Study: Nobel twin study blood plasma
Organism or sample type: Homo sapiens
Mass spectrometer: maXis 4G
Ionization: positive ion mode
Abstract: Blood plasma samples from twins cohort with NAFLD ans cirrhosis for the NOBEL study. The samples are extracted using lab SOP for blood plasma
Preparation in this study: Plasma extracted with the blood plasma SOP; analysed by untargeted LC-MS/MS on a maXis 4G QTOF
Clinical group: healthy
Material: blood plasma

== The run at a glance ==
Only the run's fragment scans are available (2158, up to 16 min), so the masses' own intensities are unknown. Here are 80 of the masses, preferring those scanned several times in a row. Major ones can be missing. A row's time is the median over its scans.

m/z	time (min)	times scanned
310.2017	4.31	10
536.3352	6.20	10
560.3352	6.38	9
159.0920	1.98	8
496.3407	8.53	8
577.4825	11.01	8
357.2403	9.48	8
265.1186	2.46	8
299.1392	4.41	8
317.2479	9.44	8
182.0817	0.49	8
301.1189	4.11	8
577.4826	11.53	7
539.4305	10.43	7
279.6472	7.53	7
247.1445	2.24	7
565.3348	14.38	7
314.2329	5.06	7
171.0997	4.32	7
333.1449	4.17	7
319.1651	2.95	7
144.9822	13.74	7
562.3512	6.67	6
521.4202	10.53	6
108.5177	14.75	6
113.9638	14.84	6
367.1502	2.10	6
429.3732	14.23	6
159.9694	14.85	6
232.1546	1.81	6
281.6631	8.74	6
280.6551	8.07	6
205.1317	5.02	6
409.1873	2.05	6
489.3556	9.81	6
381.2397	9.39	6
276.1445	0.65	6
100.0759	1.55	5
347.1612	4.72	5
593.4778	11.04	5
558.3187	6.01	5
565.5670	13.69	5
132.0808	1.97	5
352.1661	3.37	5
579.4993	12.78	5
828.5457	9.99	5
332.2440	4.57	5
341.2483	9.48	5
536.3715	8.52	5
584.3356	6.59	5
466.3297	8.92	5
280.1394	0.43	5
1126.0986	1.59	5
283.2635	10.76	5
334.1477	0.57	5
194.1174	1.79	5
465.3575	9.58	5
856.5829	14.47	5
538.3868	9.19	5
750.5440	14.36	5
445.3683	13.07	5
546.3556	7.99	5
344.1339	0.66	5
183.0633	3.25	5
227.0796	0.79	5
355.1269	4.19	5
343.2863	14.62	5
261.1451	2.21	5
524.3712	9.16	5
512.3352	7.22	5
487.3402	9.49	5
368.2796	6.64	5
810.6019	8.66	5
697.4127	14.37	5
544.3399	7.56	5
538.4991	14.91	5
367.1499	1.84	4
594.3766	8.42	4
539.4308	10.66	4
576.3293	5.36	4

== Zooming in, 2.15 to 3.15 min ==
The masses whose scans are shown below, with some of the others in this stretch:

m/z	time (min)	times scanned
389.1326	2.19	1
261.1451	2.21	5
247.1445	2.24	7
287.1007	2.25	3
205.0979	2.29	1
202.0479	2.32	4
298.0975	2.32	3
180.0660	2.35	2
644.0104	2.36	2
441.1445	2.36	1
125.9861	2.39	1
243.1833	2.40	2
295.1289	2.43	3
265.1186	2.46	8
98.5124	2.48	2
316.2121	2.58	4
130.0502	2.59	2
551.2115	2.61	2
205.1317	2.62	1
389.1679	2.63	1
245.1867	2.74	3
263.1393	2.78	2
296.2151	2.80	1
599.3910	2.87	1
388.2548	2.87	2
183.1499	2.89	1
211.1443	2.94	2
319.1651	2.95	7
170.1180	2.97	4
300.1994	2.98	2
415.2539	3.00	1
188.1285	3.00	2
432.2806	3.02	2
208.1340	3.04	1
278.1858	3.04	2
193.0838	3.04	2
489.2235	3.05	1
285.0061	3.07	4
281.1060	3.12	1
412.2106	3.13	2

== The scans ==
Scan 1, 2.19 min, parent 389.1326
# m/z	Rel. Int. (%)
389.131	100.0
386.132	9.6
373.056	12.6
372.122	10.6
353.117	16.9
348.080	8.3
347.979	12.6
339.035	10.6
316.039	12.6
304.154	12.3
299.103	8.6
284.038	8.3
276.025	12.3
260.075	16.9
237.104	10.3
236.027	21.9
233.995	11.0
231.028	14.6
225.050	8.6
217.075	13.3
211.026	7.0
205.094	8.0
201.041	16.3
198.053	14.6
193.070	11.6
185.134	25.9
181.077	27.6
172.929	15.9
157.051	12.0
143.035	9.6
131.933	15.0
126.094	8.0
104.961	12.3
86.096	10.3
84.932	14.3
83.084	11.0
Ion formula C17H22N2NaO7+; adduct and structure open. This ion alone may not settle the call.

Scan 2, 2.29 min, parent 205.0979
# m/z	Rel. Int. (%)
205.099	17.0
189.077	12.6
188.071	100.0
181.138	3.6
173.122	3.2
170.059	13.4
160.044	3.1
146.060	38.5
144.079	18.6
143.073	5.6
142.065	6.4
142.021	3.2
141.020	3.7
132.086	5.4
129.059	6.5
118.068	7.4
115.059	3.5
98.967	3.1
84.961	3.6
[M+H]+ of C11H12N2O2, probably Tryptophan, NC(Cc1c[nH]c2ccccc12)C(=O)O. Estimated probability 0.84. Likely class: Indoles and derivatives. A better scan would help confirm this.
Fragment ions: 142.065 C10H8N+ loss of CH5NO2; 146.060 C9H8NO+ loss of C2H5NO; 188.071 C11H10NO2+ loss of NH3; 205.099 precursor
Ranked candidates for C11H12N2O2 [M+H]+: Tryptophan, NC(Cc1c[nH]c2ccccc12)C(=O)O, p=0.84; something else, p=0.16

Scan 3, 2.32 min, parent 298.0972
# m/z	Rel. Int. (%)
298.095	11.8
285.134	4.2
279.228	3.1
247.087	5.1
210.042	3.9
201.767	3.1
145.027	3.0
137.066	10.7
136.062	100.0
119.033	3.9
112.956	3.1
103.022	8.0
Likely formula C11H15N5O3S ([M+H]+, ion C11H16N5O3S+). A better scan would help confirm this. Estimated probability 0.82.
Fragment ions: 103.022 C4H7OS+; 136.062 C5H6N5+; 298.095 precursor
Ranked candidates for C11H15N5O3S [M+H]+: 5'-methylthioadenosine, CSCC1OC(n2cnc3c(N)ncnc32)C(O)C1O, p=0.13; something else, p=0.87

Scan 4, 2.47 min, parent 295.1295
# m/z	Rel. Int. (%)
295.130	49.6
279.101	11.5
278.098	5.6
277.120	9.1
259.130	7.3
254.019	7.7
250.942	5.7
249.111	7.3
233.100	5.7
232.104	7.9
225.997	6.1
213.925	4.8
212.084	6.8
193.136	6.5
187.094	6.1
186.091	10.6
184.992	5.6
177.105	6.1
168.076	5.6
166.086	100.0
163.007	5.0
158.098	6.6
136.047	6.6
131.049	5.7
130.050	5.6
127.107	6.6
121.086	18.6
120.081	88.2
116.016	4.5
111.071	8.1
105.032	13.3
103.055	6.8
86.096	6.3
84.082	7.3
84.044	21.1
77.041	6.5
[M+H]+ of C14H18N2O5; best candidate, uncertain: Glutamylphenylalanine, NC(CCC(=O)NC(Cc1ccccc1)C(=O)O)C(=O)O. Estimated probability 0.56. Likely class: Carboxylic acids and derivatives.
Fragment ions: 84.044 C4H6NO+; 86.096 C5H12N+; 120.081 C8H10N+; 130.050 C5H8NO3+; 131.049 C9H7O+; 166.086 C9H12NO2+; 186.091 C12H12NO+; 295.130 precursor
Ranked candidates for C14H18N2O5 [M+H]+: Glutamylphenylalanine, NC(CCC(=O)NC(Cc1ccccc1)C(=O)O)C(=O)O, p=0.56; something else, p=0.44

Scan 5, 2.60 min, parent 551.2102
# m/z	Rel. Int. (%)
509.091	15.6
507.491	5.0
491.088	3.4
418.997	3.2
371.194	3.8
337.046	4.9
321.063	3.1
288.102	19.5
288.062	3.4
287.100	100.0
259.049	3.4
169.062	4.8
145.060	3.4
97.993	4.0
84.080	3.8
[2M+Na]+ of C13H16N2O4, probably Phenylacetylglutamine, NC(=O)CCC(NC(=O)Cc1ccccc1)C(=O)O. Estimated probability 0.79. Likely class: Carboxylic acids and derivatives. This ion alone may not settle the call.
Fragment ions: 169.062 C7H9N2O3+; 337.046 C17H9N2O6+

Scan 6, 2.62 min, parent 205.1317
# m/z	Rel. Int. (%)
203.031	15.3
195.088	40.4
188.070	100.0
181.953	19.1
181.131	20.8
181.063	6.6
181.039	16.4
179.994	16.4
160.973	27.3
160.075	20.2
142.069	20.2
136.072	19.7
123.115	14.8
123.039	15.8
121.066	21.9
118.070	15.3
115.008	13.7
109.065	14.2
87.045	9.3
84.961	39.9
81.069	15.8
Mass differences fit C2H7N to 160.075. Low-mass fragments fit 109.065 C7H9O+. No formula scored well. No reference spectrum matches.

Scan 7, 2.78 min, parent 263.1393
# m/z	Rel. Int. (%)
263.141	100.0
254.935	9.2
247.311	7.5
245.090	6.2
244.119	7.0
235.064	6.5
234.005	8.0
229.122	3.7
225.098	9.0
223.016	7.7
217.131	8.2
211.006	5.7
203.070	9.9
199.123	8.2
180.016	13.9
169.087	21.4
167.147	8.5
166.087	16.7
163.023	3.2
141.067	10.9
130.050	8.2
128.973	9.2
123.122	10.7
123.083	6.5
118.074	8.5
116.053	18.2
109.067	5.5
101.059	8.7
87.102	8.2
Best ion formula, uncertain: C14H19N2O3+.

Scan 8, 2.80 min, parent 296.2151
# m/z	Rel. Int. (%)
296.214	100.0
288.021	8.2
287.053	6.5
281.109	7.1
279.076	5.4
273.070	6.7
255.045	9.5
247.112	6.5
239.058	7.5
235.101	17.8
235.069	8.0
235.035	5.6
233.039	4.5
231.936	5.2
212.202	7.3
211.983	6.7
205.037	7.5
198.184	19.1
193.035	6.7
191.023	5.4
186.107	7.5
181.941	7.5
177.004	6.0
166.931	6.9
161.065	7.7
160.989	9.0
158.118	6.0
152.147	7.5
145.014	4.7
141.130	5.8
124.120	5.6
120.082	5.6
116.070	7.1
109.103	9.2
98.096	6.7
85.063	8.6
Low-mass fragments fit 98.096 C6H12N+. No formula scored well. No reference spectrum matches.

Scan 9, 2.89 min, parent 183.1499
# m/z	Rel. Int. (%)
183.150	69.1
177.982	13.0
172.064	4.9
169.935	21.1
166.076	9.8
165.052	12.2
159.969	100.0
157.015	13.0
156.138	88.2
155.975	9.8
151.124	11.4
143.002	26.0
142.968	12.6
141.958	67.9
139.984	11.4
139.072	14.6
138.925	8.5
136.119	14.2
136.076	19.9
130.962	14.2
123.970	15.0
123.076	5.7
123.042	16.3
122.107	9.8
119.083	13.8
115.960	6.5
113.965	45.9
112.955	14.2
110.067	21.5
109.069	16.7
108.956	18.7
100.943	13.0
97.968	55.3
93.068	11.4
Ion formula C10H19N2O+; adduct and structure open. A better scan would help confirm this. Much of the strong signal is not assigned to this ion.

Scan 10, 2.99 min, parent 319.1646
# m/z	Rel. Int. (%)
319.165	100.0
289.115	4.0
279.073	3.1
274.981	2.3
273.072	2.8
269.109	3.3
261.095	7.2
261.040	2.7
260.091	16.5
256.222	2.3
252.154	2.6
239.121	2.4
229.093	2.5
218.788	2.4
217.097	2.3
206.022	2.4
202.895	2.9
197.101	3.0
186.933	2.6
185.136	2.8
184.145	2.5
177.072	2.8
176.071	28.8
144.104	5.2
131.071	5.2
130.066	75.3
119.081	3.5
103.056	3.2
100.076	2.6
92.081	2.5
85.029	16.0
Best ion formula, uncertain: C17H23N2O4+. A better scan would help confirm this. Estimated probability 0.76.
Fragment ions: 85.029 C4H5O2+; 119.081 C4H11N2O2+; 130.066 C9H8N+; 176.071 C10H10NO2+; 319.165 precursor
Ranked candidates for C17H22N2O4 [M+H]+: C[N+](C)(C)CC(CC(=O)[O-])OC(=O)Cc1c[nH]c2ccccc12, p=0.23; something else, p=0.77

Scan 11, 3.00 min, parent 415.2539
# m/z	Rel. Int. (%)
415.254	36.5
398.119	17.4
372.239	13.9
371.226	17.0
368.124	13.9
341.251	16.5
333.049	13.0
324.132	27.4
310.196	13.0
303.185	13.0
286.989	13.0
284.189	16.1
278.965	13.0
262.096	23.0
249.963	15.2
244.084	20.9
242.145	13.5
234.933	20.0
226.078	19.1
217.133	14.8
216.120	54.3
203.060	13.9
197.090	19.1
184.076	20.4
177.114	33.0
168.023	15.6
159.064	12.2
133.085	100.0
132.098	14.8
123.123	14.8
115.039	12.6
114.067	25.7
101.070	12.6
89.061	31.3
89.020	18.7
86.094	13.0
[M+H]+ of C18H38O10; best candidate, uncertain: Nonaethylene glycol, OCCOCCOCCOCCOCCOCCOCCOCCOCCO. Much of the strong signal is not assigned to this ion.

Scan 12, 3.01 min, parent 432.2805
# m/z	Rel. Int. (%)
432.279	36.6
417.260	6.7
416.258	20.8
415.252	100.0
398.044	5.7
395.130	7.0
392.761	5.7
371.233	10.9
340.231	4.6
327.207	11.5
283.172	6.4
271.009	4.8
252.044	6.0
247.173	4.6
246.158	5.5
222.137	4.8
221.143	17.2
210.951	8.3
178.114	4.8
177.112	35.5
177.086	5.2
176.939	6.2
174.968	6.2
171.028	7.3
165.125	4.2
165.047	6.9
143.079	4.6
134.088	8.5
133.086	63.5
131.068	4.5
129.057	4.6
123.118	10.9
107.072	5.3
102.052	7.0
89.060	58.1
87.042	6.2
Elutes with scan 11, and the two masses fit one molecule, C18H38O10, as [M+H]+ there and [M+NH4]+ here. That would make the ion C18H42NO10+.
Fragment ions: 89.060 C4H9O2+; 123.118 C9H15+; 133.086 C6H13O3+; 171.028 C7H7O5+; 177.112 C8H17O4+; 432.279 precursor
Ranked candidates for C18H38O10 [M+NH4]+: Nonaethylene glycol, OCCOCCOCCOCCOCCOCCOCCOCCOCCO, p=0.47; something else, p=0.53

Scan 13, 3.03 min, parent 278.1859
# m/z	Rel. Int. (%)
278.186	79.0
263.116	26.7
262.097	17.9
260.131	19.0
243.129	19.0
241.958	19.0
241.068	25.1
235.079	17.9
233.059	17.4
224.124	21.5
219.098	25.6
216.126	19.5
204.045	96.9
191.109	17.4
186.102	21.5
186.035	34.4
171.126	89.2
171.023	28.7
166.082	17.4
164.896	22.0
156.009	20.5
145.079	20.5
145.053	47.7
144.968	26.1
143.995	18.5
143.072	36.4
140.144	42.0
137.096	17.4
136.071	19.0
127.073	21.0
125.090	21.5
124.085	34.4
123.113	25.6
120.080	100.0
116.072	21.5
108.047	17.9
Low-mass fragments fit 140.144 C9H18N+, 137.096 C9H13O+, 120.080 C8H10N+. Often a marker: 120.080 (phenylalanine immonium); isomers are possible. No formula scored well. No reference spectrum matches.

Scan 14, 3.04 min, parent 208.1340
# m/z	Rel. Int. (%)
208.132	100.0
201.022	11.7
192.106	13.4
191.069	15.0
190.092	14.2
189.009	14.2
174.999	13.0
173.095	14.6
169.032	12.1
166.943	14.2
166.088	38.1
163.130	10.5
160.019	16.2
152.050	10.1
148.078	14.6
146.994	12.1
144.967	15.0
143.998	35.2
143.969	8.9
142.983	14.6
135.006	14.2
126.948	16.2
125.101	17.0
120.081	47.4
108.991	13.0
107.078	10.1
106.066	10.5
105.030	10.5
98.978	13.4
Low-mass fragments fit 120.081 C8H10N+. Often a marker: 120.081 (phenylalanine immonium); isomers are possible. No formula scored well. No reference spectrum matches.

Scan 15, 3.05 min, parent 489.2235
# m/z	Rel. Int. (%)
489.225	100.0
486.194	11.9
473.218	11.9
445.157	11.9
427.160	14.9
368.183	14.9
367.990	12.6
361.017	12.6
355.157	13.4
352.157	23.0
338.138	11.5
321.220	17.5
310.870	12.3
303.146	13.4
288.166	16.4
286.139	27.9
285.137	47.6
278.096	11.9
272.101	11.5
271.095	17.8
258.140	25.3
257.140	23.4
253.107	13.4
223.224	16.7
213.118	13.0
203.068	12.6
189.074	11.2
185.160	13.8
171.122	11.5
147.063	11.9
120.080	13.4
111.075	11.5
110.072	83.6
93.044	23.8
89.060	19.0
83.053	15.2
Best ion formula, uncertain: C26H29N6O4+. A better scan would help confirm this. Estimated probability 0.67.
Fragment ions: 93.044 C5H5N2+; 110.072 C5H8N3+; 120.080 C8H10N+; 203.068 C8H7N6O+; 257.140 C14H17N4O+; 258.140 C20H18+•; 271.095 C12H11N6O2+; 285.137 C17H19NO3+•; 286.139 C10H18N6O4+•; 303.146 C15H19N4O3+; 338.138 C18H18N4O3+•; 352.157 C22H18N5+; 489.225 precursor
Ranked candidates for C26H28N6O4 [M+H]+: NC(Cc1cnc[nH]1)C(=O)NC(Cc1ccccc1)C(=O)NC(Cc1c[nH]c2ccccc12)C(=O)O, p=0.23; NC(Cc1ccccc1)C(=O)NC(Cc1cnc[nH]1)C(=O)NC(Cc1c[nH]c2ccccc12)C(=O)O, p=0.14; something else, p=0.63

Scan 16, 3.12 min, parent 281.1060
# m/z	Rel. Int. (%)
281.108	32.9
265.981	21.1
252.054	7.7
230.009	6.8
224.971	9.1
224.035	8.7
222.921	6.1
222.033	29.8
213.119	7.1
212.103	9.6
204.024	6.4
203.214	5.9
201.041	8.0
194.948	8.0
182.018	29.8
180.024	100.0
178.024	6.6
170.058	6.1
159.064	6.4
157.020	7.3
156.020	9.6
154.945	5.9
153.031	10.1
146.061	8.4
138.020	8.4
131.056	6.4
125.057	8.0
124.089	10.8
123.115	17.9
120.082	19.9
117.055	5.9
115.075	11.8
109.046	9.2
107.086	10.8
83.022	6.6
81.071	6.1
Best ion formula, uncertain: C14H18ClN2O2+. A better scan would help confirm this. Much of the strong signal is not assigned to this ion.

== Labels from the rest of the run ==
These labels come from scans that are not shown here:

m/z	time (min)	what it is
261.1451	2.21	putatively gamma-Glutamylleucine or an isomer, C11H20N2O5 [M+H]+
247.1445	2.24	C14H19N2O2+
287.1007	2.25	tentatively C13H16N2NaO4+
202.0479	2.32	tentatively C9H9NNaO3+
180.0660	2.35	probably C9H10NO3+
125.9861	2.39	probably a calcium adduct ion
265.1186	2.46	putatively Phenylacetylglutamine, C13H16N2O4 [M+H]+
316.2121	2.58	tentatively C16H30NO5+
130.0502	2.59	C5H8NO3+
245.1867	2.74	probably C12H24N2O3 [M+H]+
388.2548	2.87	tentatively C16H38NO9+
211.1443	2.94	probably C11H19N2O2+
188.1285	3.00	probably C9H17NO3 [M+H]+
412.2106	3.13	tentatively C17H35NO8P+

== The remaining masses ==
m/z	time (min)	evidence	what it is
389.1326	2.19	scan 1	probably C17H22N2NaO7+
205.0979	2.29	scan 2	likely Tryptophan, C11H12N2O2 [M+H]+
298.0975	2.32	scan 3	probably C11H15N5O3S [M+H]+
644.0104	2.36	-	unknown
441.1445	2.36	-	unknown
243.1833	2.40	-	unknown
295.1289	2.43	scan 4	tentatively Glutamylphenylalanine, C14H18N2O5 [M+H]+
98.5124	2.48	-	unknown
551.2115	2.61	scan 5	likely Phenylacetylglutamine, C13H16N2O4 [2M+Na]+
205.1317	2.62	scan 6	unknown
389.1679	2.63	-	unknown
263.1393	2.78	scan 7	tentatively C14H19N2O3+
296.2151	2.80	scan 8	unknown
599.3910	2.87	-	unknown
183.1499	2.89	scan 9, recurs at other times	probably C10H19N2O+ (the spectrum may be mixed) (perhaps background, or a peak's tail)
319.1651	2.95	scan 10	tentatively C17H23N2O4+
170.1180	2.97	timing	probably [M+H-H2O]+ of the molecule that gives 188.1285 (C9H17NO3)
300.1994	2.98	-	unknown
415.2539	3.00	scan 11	tentatively Nonaethylene glycol, C18H38O10 [M+H]+ (the spectrum may be mixed), usually a lab contaminant
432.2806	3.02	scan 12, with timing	probably [M+NH4]+ of the molecule that gives 415.2539 (tentatively Nonaethylene glycol), usually a lab contaminant
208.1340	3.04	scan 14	unknown
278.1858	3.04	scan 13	unknown
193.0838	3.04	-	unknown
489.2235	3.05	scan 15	tentatively C26H29N6O4+
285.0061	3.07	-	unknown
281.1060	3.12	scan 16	tentatively C14H18ClN2O2+ (the spectrum may be mixed)

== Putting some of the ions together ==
- At 3.00 min, 2 masses probably come from one molecule, tentatively Nonaethylene glycol (C18H38O10), usually a lab contaminant: 415.2539 [M+H]+ and 432.2806 [M+NH4]+.
- At 3.00 min, 2 masses probably come from one molecule, C9H17NO3: 188.1285 [M+H]+ and 170.1180 [M+H-H2O]+.